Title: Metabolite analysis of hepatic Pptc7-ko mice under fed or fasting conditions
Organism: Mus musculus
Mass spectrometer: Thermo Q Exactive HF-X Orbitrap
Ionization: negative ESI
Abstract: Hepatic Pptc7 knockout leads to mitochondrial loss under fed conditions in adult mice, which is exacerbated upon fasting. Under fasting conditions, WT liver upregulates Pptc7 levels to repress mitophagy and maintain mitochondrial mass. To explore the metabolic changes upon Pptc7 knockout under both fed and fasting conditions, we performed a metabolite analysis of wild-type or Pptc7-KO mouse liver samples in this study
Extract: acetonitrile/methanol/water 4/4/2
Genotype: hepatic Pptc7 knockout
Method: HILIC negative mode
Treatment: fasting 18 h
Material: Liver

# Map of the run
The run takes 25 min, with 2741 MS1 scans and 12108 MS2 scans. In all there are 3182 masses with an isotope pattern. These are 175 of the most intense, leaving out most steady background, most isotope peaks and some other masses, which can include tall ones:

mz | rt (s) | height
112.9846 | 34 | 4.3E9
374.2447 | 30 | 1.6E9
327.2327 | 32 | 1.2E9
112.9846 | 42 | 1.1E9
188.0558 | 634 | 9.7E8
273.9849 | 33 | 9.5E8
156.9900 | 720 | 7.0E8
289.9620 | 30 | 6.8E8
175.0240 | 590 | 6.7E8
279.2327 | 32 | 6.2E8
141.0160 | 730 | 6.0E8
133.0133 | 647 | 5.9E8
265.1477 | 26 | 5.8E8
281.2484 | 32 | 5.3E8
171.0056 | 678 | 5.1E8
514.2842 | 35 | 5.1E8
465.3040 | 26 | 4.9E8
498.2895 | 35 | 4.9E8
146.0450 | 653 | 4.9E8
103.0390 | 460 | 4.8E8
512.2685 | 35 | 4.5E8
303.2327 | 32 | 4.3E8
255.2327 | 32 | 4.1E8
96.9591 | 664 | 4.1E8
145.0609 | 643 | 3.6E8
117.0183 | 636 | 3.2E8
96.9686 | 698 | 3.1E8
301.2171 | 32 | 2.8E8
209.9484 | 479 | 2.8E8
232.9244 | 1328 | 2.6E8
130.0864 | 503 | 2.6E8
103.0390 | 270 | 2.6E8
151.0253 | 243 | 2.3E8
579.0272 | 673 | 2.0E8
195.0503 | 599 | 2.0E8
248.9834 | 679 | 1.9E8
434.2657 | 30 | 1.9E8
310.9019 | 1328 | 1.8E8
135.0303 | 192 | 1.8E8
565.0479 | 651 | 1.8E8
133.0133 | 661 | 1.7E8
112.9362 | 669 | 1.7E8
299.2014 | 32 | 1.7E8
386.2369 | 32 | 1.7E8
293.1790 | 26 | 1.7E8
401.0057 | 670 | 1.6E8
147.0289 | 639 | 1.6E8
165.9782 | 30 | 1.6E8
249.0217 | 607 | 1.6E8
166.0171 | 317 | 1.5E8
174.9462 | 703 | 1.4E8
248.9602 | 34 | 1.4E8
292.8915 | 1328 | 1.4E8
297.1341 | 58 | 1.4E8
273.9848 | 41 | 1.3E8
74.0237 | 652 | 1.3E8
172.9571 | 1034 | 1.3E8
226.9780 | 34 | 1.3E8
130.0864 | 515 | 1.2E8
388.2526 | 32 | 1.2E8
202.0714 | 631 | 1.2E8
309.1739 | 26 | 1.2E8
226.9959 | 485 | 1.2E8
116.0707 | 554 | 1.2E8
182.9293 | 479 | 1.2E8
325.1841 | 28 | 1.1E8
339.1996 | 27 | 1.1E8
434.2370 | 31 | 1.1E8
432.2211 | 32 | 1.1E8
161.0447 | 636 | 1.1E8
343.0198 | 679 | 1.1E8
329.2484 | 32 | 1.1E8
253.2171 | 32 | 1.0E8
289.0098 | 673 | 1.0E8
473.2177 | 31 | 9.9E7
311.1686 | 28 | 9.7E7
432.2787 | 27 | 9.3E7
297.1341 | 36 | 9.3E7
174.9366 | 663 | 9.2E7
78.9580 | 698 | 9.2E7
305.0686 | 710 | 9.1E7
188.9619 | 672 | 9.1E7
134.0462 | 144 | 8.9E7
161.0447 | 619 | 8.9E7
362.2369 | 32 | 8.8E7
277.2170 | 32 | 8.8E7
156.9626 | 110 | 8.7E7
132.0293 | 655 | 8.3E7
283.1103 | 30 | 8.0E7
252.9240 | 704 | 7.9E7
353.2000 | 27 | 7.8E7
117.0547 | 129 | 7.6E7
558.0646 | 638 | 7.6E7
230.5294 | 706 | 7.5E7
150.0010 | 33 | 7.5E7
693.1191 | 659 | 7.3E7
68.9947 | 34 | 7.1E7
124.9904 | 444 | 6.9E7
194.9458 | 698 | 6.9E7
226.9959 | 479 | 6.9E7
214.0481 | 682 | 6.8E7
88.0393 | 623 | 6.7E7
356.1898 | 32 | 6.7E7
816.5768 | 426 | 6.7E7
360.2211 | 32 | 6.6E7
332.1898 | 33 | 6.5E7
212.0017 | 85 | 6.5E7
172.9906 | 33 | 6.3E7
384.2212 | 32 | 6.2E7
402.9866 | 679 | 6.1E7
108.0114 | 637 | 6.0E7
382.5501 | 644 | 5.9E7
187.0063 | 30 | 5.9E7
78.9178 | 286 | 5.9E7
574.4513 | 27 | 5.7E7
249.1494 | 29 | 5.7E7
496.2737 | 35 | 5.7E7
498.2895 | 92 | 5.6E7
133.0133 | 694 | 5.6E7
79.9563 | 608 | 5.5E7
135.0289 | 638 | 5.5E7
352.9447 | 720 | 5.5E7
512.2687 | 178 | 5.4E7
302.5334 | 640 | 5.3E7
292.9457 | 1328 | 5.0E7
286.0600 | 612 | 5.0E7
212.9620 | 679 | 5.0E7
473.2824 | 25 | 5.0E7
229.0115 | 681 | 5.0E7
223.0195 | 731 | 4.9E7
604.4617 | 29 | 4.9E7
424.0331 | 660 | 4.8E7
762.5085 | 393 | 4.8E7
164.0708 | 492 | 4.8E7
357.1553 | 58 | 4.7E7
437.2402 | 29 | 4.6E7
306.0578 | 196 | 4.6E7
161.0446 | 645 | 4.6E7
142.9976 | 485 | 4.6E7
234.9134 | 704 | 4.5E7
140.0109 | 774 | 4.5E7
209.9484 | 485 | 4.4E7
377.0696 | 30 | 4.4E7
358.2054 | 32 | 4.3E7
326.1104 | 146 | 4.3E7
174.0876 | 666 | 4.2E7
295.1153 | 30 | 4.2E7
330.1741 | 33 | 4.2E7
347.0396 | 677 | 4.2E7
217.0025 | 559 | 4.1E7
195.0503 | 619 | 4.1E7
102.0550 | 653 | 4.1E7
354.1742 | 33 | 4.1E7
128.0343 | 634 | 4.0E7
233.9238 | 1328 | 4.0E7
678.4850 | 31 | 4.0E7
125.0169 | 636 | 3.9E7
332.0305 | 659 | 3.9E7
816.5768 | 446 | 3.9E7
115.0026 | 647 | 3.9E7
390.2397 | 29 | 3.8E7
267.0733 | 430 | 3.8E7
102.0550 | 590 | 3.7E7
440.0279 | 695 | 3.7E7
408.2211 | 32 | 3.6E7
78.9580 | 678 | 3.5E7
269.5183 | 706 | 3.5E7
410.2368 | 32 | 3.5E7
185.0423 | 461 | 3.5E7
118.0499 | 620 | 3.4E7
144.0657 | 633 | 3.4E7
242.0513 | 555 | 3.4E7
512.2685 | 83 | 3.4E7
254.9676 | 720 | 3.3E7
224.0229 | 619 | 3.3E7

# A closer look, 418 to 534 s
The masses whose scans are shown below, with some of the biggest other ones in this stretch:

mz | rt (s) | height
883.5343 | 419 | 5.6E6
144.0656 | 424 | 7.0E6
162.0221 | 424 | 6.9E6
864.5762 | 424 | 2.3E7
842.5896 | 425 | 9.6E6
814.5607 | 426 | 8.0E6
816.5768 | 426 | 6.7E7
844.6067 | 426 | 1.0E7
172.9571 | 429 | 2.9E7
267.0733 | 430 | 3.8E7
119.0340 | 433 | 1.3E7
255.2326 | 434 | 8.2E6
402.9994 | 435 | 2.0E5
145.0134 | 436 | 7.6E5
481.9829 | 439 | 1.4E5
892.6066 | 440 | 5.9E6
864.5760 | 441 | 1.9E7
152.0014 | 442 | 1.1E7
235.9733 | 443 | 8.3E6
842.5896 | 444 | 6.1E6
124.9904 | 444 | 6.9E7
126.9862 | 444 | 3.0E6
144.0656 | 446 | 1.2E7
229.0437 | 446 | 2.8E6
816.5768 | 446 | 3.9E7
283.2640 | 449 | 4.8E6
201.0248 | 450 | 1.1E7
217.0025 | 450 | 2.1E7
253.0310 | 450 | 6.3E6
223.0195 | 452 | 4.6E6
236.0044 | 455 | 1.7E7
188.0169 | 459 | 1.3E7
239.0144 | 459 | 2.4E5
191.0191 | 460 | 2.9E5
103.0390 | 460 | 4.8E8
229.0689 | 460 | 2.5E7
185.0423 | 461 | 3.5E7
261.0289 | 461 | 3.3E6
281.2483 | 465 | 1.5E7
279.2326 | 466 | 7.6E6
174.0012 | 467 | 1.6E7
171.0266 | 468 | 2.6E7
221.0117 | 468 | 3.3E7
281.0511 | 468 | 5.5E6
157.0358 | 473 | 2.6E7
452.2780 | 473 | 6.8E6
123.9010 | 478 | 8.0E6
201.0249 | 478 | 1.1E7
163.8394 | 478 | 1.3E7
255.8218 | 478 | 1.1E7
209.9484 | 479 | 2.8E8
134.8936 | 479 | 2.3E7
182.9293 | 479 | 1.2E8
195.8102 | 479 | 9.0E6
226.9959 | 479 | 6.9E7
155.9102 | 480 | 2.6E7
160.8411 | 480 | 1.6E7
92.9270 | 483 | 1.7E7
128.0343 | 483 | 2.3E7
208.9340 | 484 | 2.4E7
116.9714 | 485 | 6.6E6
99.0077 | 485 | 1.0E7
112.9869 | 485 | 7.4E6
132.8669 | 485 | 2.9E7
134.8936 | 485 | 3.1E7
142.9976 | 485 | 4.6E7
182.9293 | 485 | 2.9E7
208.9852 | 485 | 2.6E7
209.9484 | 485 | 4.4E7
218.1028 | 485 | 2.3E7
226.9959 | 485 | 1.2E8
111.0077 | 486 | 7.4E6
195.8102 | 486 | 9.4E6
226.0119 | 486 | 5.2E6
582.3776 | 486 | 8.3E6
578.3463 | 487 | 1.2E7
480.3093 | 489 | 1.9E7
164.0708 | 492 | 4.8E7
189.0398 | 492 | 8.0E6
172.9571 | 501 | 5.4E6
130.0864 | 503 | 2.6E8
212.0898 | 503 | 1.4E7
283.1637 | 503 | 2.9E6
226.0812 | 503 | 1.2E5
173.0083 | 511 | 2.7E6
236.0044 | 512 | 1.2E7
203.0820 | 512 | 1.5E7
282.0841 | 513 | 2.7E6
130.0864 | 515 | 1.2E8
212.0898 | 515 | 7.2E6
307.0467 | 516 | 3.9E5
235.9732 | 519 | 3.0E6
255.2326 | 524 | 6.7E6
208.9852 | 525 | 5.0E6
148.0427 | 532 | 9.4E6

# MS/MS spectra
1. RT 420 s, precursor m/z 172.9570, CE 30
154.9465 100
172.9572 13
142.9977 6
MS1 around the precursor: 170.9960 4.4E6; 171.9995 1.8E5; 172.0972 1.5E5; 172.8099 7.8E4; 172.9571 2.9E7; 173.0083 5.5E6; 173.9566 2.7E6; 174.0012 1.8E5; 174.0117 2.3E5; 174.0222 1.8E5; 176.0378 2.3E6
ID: Likely inorganic or metal-containing ion. (p = 0.80)

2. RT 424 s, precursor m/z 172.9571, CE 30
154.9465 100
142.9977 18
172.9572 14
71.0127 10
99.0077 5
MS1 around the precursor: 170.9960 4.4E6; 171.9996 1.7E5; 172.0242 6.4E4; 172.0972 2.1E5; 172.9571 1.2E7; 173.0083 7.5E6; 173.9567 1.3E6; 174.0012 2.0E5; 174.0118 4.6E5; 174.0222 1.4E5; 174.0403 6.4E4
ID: Likely inorganic or metal-containing ion. (p = 0.80)

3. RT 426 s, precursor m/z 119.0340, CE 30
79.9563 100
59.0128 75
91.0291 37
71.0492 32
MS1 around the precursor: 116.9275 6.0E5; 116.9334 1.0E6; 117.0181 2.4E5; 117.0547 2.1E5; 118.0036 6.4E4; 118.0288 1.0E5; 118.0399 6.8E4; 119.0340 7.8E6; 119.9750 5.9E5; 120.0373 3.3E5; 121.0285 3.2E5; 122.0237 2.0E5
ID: Likely inorganic or metal-containing ion. A better scan would help confirm this. (p = 0.78)

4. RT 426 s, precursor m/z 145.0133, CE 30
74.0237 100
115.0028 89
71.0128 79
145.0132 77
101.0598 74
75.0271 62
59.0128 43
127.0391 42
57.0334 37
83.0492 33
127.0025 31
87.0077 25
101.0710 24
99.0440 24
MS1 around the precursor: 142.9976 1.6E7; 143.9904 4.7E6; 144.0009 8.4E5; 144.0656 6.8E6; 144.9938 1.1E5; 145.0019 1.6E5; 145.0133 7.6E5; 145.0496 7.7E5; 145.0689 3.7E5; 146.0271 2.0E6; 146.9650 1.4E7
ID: The ion is C5H5O5-. The spectrum may be mixed.

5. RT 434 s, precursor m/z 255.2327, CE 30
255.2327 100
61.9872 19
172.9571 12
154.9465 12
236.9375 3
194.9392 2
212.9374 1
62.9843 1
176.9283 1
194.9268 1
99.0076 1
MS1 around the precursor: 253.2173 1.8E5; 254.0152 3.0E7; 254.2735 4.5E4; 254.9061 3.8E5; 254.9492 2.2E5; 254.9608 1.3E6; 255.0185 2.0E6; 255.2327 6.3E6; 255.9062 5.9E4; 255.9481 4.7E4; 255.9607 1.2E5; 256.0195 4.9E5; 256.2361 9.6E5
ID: The ion is C16H31O2-. A better scan would help confirm this.

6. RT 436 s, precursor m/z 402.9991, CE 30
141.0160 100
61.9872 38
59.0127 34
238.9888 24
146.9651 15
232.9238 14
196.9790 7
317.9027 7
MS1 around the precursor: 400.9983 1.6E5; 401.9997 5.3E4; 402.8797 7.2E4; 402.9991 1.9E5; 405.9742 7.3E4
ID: Likely salt cluster ion: C8H15O12PNa3-. (p = 0.97)

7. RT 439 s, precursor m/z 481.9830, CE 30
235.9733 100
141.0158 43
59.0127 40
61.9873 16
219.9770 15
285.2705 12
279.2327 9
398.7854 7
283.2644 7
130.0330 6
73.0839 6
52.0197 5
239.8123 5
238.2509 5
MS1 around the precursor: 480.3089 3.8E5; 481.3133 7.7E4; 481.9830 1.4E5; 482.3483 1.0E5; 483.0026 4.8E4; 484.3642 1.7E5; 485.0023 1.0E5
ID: Not annotated.

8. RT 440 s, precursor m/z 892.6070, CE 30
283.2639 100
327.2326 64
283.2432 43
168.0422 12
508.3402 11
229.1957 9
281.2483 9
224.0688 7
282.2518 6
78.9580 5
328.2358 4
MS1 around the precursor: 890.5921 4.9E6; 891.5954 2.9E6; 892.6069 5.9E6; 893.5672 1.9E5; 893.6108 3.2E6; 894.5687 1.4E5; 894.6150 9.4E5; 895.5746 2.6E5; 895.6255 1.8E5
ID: The ion is C50H87NO10P-.

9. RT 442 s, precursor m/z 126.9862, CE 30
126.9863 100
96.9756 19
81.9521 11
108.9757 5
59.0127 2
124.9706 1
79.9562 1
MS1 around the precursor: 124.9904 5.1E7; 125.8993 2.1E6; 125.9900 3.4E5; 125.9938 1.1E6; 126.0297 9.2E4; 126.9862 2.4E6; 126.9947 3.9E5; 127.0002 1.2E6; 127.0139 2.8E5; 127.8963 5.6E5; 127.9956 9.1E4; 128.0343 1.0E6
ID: Likely inorganic or metal-containing ion. (p = 0.80)

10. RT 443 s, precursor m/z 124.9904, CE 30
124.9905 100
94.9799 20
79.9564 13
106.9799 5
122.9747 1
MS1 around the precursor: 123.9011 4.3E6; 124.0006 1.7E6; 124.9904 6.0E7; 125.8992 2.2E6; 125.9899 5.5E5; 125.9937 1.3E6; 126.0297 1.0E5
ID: Likely inorganic or metal-containing ion. (p = 0.80)

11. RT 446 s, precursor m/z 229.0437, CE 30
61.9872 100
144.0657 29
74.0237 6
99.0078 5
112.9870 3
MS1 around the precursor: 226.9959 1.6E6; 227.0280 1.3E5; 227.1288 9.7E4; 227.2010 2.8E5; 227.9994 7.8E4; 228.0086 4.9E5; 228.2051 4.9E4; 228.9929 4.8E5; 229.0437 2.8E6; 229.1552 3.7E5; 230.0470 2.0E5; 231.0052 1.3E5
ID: Unassigned.

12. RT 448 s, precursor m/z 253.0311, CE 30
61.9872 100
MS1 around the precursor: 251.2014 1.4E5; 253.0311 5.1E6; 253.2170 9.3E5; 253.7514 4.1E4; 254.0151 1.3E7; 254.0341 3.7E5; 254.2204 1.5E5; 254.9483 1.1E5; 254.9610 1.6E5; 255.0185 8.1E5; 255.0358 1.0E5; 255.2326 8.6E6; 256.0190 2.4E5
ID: Likely inorganic or metal-containing ion. A better scan would help confirm this. (p = 0.78)

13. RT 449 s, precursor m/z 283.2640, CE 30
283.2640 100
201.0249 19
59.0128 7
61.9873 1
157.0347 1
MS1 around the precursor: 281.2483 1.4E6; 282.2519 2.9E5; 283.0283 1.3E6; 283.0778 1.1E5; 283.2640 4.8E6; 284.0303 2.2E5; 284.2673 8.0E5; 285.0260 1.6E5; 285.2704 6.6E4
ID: Best ion formula, uncertain: C18H35O2-.

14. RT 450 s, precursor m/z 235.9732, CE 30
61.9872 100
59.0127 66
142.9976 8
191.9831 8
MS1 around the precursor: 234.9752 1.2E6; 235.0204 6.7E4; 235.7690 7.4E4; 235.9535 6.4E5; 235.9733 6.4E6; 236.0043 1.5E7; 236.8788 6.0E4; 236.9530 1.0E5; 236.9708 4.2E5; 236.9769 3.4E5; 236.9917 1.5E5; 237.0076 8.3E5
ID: Likely salt cluster ion: C4H8NO6PK-. (p = 0.97) The spectrum may be mixed.

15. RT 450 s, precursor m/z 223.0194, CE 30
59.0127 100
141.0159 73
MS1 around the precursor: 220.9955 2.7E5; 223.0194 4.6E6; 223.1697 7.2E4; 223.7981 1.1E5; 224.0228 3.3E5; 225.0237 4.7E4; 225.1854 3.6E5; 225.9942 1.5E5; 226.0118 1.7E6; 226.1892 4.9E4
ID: Likely salt cluster ion: C6H9O6Na2-. (p = 0.97)

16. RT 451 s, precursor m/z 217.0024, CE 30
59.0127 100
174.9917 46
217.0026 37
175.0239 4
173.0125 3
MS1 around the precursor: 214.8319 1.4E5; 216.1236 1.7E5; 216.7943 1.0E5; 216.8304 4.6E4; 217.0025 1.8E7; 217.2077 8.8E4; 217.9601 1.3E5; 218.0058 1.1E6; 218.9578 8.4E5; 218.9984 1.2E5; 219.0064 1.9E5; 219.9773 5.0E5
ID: Losses from the precursor: C2H2O to 174.9917. Formula candidates: C4H11O6P2-, score 0.27.

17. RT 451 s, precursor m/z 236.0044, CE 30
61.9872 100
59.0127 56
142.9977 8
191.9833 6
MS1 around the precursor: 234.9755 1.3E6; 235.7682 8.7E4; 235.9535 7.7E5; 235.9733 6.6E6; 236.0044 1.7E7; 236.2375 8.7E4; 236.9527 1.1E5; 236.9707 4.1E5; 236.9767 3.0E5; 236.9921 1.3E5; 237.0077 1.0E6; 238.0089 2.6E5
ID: Formula candidates: C6H6NO9-, score 0.90. Assuming C6H6NO9-: assigned product ions: 142.9977 C5H3O5-, 59.0127 C2H3O2-.

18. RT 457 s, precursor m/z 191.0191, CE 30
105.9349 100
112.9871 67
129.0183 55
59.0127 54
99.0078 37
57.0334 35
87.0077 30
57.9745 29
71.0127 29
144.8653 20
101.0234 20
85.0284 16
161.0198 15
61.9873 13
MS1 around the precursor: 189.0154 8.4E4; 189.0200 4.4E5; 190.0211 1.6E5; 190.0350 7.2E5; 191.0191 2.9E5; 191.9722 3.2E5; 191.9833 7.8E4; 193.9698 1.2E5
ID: The ion is C6H7O7-. (p = 0.94).
Assigned peaks:
  m/z 57.0334 C3H5O-
  m/z 59.0127 C2H3O2-
  m/z 71.0127 C3H3O2-
  m/z 85.0284 C4H5O2-
  m/z 87.0077 C3H3O3-
  m/z 99.0078 C4H3O3-
  m/z 101.0234 C4H5O3-
  m/z 112.9871 C4HO4-
  m/z 129.0183 C5H5O4-

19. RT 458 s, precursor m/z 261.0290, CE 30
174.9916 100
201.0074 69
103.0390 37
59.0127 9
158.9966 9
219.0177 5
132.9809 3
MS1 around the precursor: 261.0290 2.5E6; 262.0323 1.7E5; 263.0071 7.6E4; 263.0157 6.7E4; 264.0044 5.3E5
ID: Losses from the precursor: C2H4O2 to 201.0074.

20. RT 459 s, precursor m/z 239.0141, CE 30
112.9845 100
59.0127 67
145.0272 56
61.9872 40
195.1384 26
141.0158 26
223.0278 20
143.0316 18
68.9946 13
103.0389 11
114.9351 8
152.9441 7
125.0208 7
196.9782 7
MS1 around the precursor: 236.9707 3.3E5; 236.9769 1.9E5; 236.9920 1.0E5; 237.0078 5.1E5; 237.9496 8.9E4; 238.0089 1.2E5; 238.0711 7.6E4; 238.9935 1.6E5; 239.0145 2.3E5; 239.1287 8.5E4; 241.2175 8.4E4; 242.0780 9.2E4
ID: Unassigned. The spectrum may be mixed.

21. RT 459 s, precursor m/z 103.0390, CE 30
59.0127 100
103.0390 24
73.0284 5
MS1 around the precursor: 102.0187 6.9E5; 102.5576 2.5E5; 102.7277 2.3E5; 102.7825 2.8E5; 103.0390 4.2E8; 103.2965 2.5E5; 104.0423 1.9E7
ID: No confident match or formula.

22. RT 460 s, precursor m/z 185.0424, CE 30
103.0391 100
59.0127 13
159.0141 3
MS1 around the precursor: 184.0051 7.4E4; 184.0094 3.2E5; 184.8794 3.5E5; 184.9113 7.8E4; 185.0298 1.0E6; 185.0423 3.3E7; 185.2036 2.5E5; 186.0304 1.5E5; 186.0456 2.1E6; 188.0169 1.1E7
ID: Not annotated.

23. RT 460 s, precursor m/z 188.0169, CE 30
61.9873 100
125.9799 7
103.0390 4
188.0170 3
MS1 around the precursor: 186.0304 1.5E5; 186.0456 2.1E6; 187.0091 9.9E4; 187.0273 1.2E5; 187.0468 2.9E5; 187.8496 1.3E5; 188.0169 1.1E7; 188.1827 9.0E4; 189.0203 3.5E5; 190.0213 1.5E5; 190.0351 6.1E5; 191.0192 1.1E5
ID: Likely inorganic or metal-containing ion. A better scan would help confirm this. (p = 0.77)

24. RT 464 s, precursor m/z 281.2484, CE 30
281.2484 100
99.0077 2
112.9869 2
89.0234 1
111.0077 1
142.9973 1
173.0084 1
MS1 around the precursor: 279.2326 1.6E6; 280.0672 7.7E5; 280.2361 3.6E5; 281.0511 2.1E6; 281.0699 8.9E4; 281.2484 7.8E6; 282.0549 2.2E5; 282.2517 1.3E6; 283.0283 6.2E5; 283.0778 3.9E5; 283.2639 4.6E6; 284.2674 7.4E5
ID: The ion is C18H33O2-.

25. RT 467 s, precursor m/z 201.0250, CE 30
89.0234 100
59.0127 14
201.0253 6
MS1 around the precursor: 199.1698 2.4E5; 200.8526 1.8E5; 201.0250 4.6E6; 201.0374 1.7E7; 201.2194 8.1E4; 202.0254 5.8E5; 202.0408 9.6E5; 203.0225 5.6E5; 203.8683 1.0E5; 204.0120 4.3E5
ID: Formula candidates: C5H13O4S2-, score 0.21. The spectrum may be mixed.

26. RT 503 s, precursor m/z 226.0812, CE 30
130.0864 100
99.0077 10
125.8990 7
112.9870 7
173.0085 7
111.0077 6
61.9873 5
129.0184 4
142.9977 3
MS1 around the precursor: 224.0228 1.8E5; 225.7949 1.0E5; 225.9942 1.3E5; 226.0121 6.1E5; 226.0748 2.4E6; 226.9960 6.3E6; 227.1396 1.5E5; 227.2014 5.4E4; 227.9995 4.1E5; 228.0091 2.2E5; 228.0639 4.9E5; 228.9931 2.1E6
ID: Unassigned. The spectrum may be mixed.

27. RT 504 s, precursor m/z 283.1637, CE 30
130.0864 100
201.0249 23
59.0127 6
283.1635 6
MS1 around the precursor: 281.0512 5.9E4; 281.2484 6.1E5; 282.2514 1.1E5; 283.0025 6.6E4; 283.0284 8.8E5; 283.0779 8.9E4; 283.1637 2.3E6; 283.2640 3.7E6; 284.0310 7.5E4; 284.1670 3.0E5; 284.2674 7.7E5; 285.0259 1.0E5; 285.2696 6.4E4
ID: No annotation. The spectrum may be mixed.

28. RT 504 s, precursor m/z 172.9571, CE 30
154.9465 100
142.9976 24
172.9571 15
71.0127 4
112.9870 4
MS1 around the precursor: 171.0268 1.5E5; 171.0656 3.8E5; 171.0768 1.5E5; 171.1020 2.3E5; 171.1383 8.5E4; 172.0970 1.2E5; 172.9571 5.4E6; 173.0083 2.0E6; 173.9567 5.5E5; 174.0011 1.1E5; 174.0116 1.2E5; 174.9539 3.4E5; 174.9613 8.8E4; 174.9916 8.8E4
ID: Likely inorganic or metal-containing ion. (p = 0.80)

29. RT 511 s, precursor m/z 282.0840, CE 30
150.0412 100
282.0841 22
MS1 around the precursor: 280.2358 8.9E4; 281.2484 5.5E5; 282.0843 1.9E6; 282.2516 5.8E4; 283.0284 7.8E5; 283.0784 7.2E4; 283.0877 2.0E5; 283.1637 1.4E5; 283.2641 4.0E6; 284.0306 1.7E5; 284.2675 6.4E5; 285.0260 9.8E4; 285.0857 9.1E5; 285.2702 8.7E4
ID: [M-H]- of C10H13N5O5; best candidate, uncertain: Guanosine, Nc1nc2c(ncn2C2OC(CO)C(O)C2O)c(=O)[nH]1. (p = 0.65).
Assigned peaks:
  m/z 150.0412 C5H4N5O-
  m/z 282.0841 C10H12N5O5- precursor
Candidates for C10H13N5O5 [M-H]-, with the chance of each:
  0.65 Guanosine, Nc1nc2c(ncn2C2OC(CO)C(O)C2O)c(=O)[nH]1
  0.06 Crotonoside, Nc1nc(O)nc2c1ncn2C1OC(CO)C(O)C1O
  0.29 not listed

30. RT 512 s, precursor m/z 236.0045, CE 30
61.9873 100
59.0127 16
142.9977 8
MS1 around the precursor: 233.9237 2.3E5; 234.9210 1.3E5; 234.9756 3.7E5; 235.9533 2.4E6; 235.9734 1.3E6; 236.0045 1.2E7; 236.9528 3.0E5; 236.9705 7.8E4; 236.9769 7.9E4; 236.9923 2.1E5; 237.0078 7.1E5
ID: Formula candidates: C6H6NO9-, score 0.81; C7H10NO4S2-, score 0.18. Assuming C6H6NO9-: assigned ions: 142.9977 C5H3O5-, 59.0127 C2H3O2-.

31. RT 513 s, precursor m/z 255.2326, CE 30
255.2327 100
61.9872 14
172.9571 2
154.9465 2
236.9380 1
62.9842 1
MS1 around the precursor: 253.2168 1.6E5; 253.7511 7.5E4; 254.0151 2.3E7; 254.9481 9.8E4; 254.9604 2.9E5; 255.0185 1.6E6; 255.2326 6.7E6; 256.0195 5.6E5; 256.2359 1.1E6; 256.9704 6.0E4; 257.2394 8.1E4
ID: The ion is C16H31O2-.

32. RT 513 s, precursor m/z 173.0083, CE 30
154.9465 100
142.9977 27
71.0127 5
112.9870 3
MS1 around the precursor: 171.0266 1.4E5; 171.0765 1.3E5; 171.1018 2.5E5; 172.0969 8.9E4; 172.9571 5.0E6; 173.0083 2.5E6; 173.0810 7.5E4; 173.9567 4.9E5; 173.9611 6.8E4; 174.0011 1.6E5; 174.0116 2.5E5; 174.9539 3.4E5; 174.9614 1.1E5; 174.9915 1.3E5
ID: Best ion formula, uncertain: C6H5O6-. This ion alone may not settle the call. Some main peaks are unassigned, so the spectrum may be mixed. The spectrum may be mixed.

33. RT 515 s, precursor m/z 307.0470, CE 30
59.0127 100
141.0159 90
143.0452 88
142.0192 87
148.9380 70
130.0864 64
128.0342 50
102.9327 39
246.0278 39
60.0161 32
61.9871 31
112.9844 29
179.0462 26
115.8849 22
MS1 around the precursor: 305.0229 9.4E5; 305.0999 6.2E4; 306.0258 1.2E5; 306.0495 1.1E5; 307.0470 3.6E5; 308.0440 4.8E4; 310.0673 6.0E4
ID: Unassigned.

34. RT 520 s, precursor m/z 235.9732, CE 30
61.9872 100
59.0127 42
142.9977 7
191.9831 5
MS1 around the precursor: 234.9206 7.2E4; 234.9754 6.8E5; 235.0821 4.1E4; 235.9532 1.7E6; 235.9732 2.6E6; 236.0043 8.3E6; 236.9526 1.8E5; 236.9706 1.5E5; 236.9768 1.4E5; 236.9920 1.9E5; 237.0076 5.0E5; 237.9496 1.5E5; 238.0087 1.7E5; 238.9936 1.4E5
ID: Likely salt cluster ion: C4H8NO6PK-. (p = 0.97) The spectrum may be mixed.

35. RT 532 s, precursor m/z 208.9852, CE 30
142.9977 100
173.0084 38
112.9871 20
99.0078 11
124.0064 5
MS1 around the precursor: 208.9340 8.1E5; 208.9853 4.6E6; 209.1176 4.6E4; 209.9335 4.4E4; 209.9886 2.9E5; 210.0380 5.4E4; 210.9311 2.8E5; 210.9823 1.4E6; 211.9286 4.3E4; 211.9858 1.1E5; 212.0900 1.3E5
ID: Likely Dehydroascorbic acid, O=C1OC(C(O)CO)C(=O)C1=O (C6H6O6, [M+Cl]-). (p = 0.80).
Assigned peaks:
  m/z 99.0078 C4H3O3-
  m/z 112.9871 C4HO4- (piece *C1OC(=O)C(=O)C1=O)
  m/z 142.9977 C5H3O5- (piece *C(O)C1OC(=O)C(=O)C1=O)
  m/z 173.0084 C6H5O6-
Candidates for C6H6O6 [M+Cl]-, with the chance of each:
  0.80 Dehydroascorbic acid, O=C1OC(C(O)CO)C(=O)C1=O
  0.20 not listed

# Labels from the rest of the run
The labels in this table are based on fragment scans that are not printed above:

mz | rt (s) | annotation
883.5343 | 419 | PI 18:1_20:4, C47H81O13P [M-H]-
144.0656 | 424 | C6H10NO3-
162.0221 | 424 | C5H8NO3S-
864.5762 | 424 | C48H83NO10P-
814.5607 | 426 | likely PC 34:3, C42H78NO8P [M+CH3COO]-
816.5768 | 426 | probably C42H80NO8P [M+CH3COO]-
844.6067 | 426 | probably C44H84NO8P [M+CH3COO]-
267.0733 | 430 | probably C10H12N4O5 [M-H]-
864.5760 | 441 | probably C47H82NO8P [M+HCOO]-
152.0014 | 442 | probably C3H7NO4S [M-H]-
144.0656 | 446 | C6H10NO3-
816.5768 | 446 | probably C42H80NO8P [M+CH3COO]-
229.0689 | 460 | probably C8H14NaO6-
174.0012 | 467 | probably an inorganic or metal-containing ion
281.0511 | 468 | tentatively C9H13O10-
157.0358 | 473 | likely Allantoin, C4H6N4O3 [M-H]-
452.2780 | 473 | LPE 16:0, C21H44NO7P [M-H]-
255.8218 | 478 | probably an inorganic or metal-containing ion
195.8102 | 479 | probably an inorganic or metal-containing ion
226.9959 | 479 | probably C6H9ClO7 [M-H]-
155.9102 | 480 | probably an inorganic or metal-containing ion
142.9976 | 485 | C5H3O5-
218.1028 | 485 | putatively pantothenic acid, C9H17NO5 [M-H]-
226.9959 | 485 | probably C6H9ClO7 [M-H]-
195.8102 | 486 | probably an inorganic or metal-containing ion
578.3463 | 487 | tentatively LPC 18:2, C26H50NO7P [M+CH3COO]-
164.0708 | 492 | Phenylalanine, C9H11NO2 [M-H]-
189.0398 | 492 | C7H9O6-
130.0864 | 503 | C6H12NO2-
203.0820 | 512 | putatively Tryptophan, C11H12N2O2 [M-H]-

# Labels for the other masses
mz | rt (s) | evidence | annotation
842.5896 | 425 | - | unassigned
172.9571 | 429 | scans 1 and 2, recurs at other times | probably an inorganic or metal-containing ion (perhaps background, or a peak's tail)
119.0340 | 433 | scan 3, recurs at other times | probably an inorganic or metal-containing ion (perhaps background, or a peak's tail)
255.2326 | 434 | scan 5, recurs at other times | probably C16H31O2- (perhaps background, or a peak's tail)
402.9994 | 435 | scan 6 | probably a salt cluster ion
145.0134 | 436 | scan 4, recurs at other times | probably C5H5O5- (the spectrum may be mixed) (perhaps background, or a peak's tail)
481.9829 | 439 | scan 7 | unassigned
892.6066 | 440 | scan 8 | probably C50H87NO10P-
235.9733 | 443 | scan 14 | probably a salt cluster ion
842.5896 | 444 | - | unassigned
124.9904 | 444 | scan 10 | probably an inorganic or metal-containing ion
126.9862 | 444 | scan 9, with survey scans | probably an isotope peak of 124.9904
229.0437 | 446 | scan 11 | unassigned
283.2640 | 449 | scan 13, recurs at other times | tentatively C18H35O2- (perhaps background, or a peak's tail)
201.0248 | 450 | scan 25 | unassigned
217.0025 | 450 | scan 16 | unassigned
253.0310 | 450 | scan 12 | probably an inorganic or metal-containing ion
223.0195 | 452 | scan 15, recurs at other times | probably a salt cluster ion (perhaps background, or a peak's tail)
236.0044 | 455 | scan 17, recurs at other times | unassigned (perhaps background, or a peak's tail)
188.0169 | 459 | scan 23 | probably an inorganic or metal-containing ion
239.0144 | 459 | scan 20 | unassigned
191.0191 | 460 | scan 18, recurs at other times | C6H7O7- (perhaps background, or a peak's tail)
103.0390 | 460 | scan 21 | unassigned
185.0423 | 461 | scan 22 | unassigned
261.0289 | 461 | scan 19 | unassigned
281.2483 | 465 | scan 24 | probably C18H33O2-
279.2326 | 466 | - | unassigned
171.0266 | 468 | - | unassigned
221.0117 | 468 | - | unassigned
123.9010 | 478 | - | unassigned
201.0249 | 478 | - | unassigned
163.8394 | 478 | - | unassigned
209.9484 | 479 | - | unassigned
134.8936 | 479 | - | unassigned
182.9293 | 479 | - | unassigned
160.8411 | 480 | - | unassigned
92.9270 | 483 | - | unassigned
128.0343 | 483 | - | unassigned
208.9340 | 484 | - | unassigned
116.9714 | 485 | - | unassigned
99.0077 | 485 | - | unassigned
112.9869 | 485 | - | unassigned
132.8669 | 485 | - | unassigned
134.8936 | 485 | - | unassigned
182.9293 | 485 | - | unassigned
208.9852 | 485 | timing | probably [M-H-H2O]- of the molecule that gives 226.9959 (C6H9ClO7)
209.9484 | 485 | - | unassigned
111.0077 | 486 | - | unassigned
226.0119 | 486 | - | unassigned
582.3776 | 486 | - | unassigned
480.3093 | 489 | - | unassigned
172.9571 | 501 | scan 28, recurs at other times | probably an inorganic or metal-containing ion (perhaps background, or a peak's tail)
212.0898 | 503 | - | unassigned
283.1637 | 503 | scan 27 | unassigned
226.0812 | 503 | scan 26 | unassigned
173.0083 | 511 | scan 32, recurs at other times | tentatively C6H5O6- (the spectrum may be mixed) (perhaps background, or a peak's tail)
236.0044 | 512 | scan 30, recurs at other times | unassigned (perhaps background, or a peak's tail)
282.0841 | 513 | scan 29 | tentatively Guanosine, C10H13N5O5 [M-H]-
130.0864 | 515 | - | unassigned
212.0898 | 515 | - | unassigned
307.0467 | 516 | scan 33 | unassigned
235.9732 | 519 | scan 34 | probably a salt cluster ion
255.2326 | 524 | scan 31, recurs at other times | probably C16H31O2- (perhaps background, or a peak's tail)
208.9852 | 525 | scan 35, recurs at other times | likely Dehydroascorbic acid, C6H6O6 [M+Cl]- (perhaps background, or a peak's tail)
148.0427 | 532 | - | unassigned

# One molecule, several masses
- At 485 s, 2 masses probably come from one molecule, C6H9ClO7: 226.9959 [M-H]- and 208.9852 [M-H-H2O]-.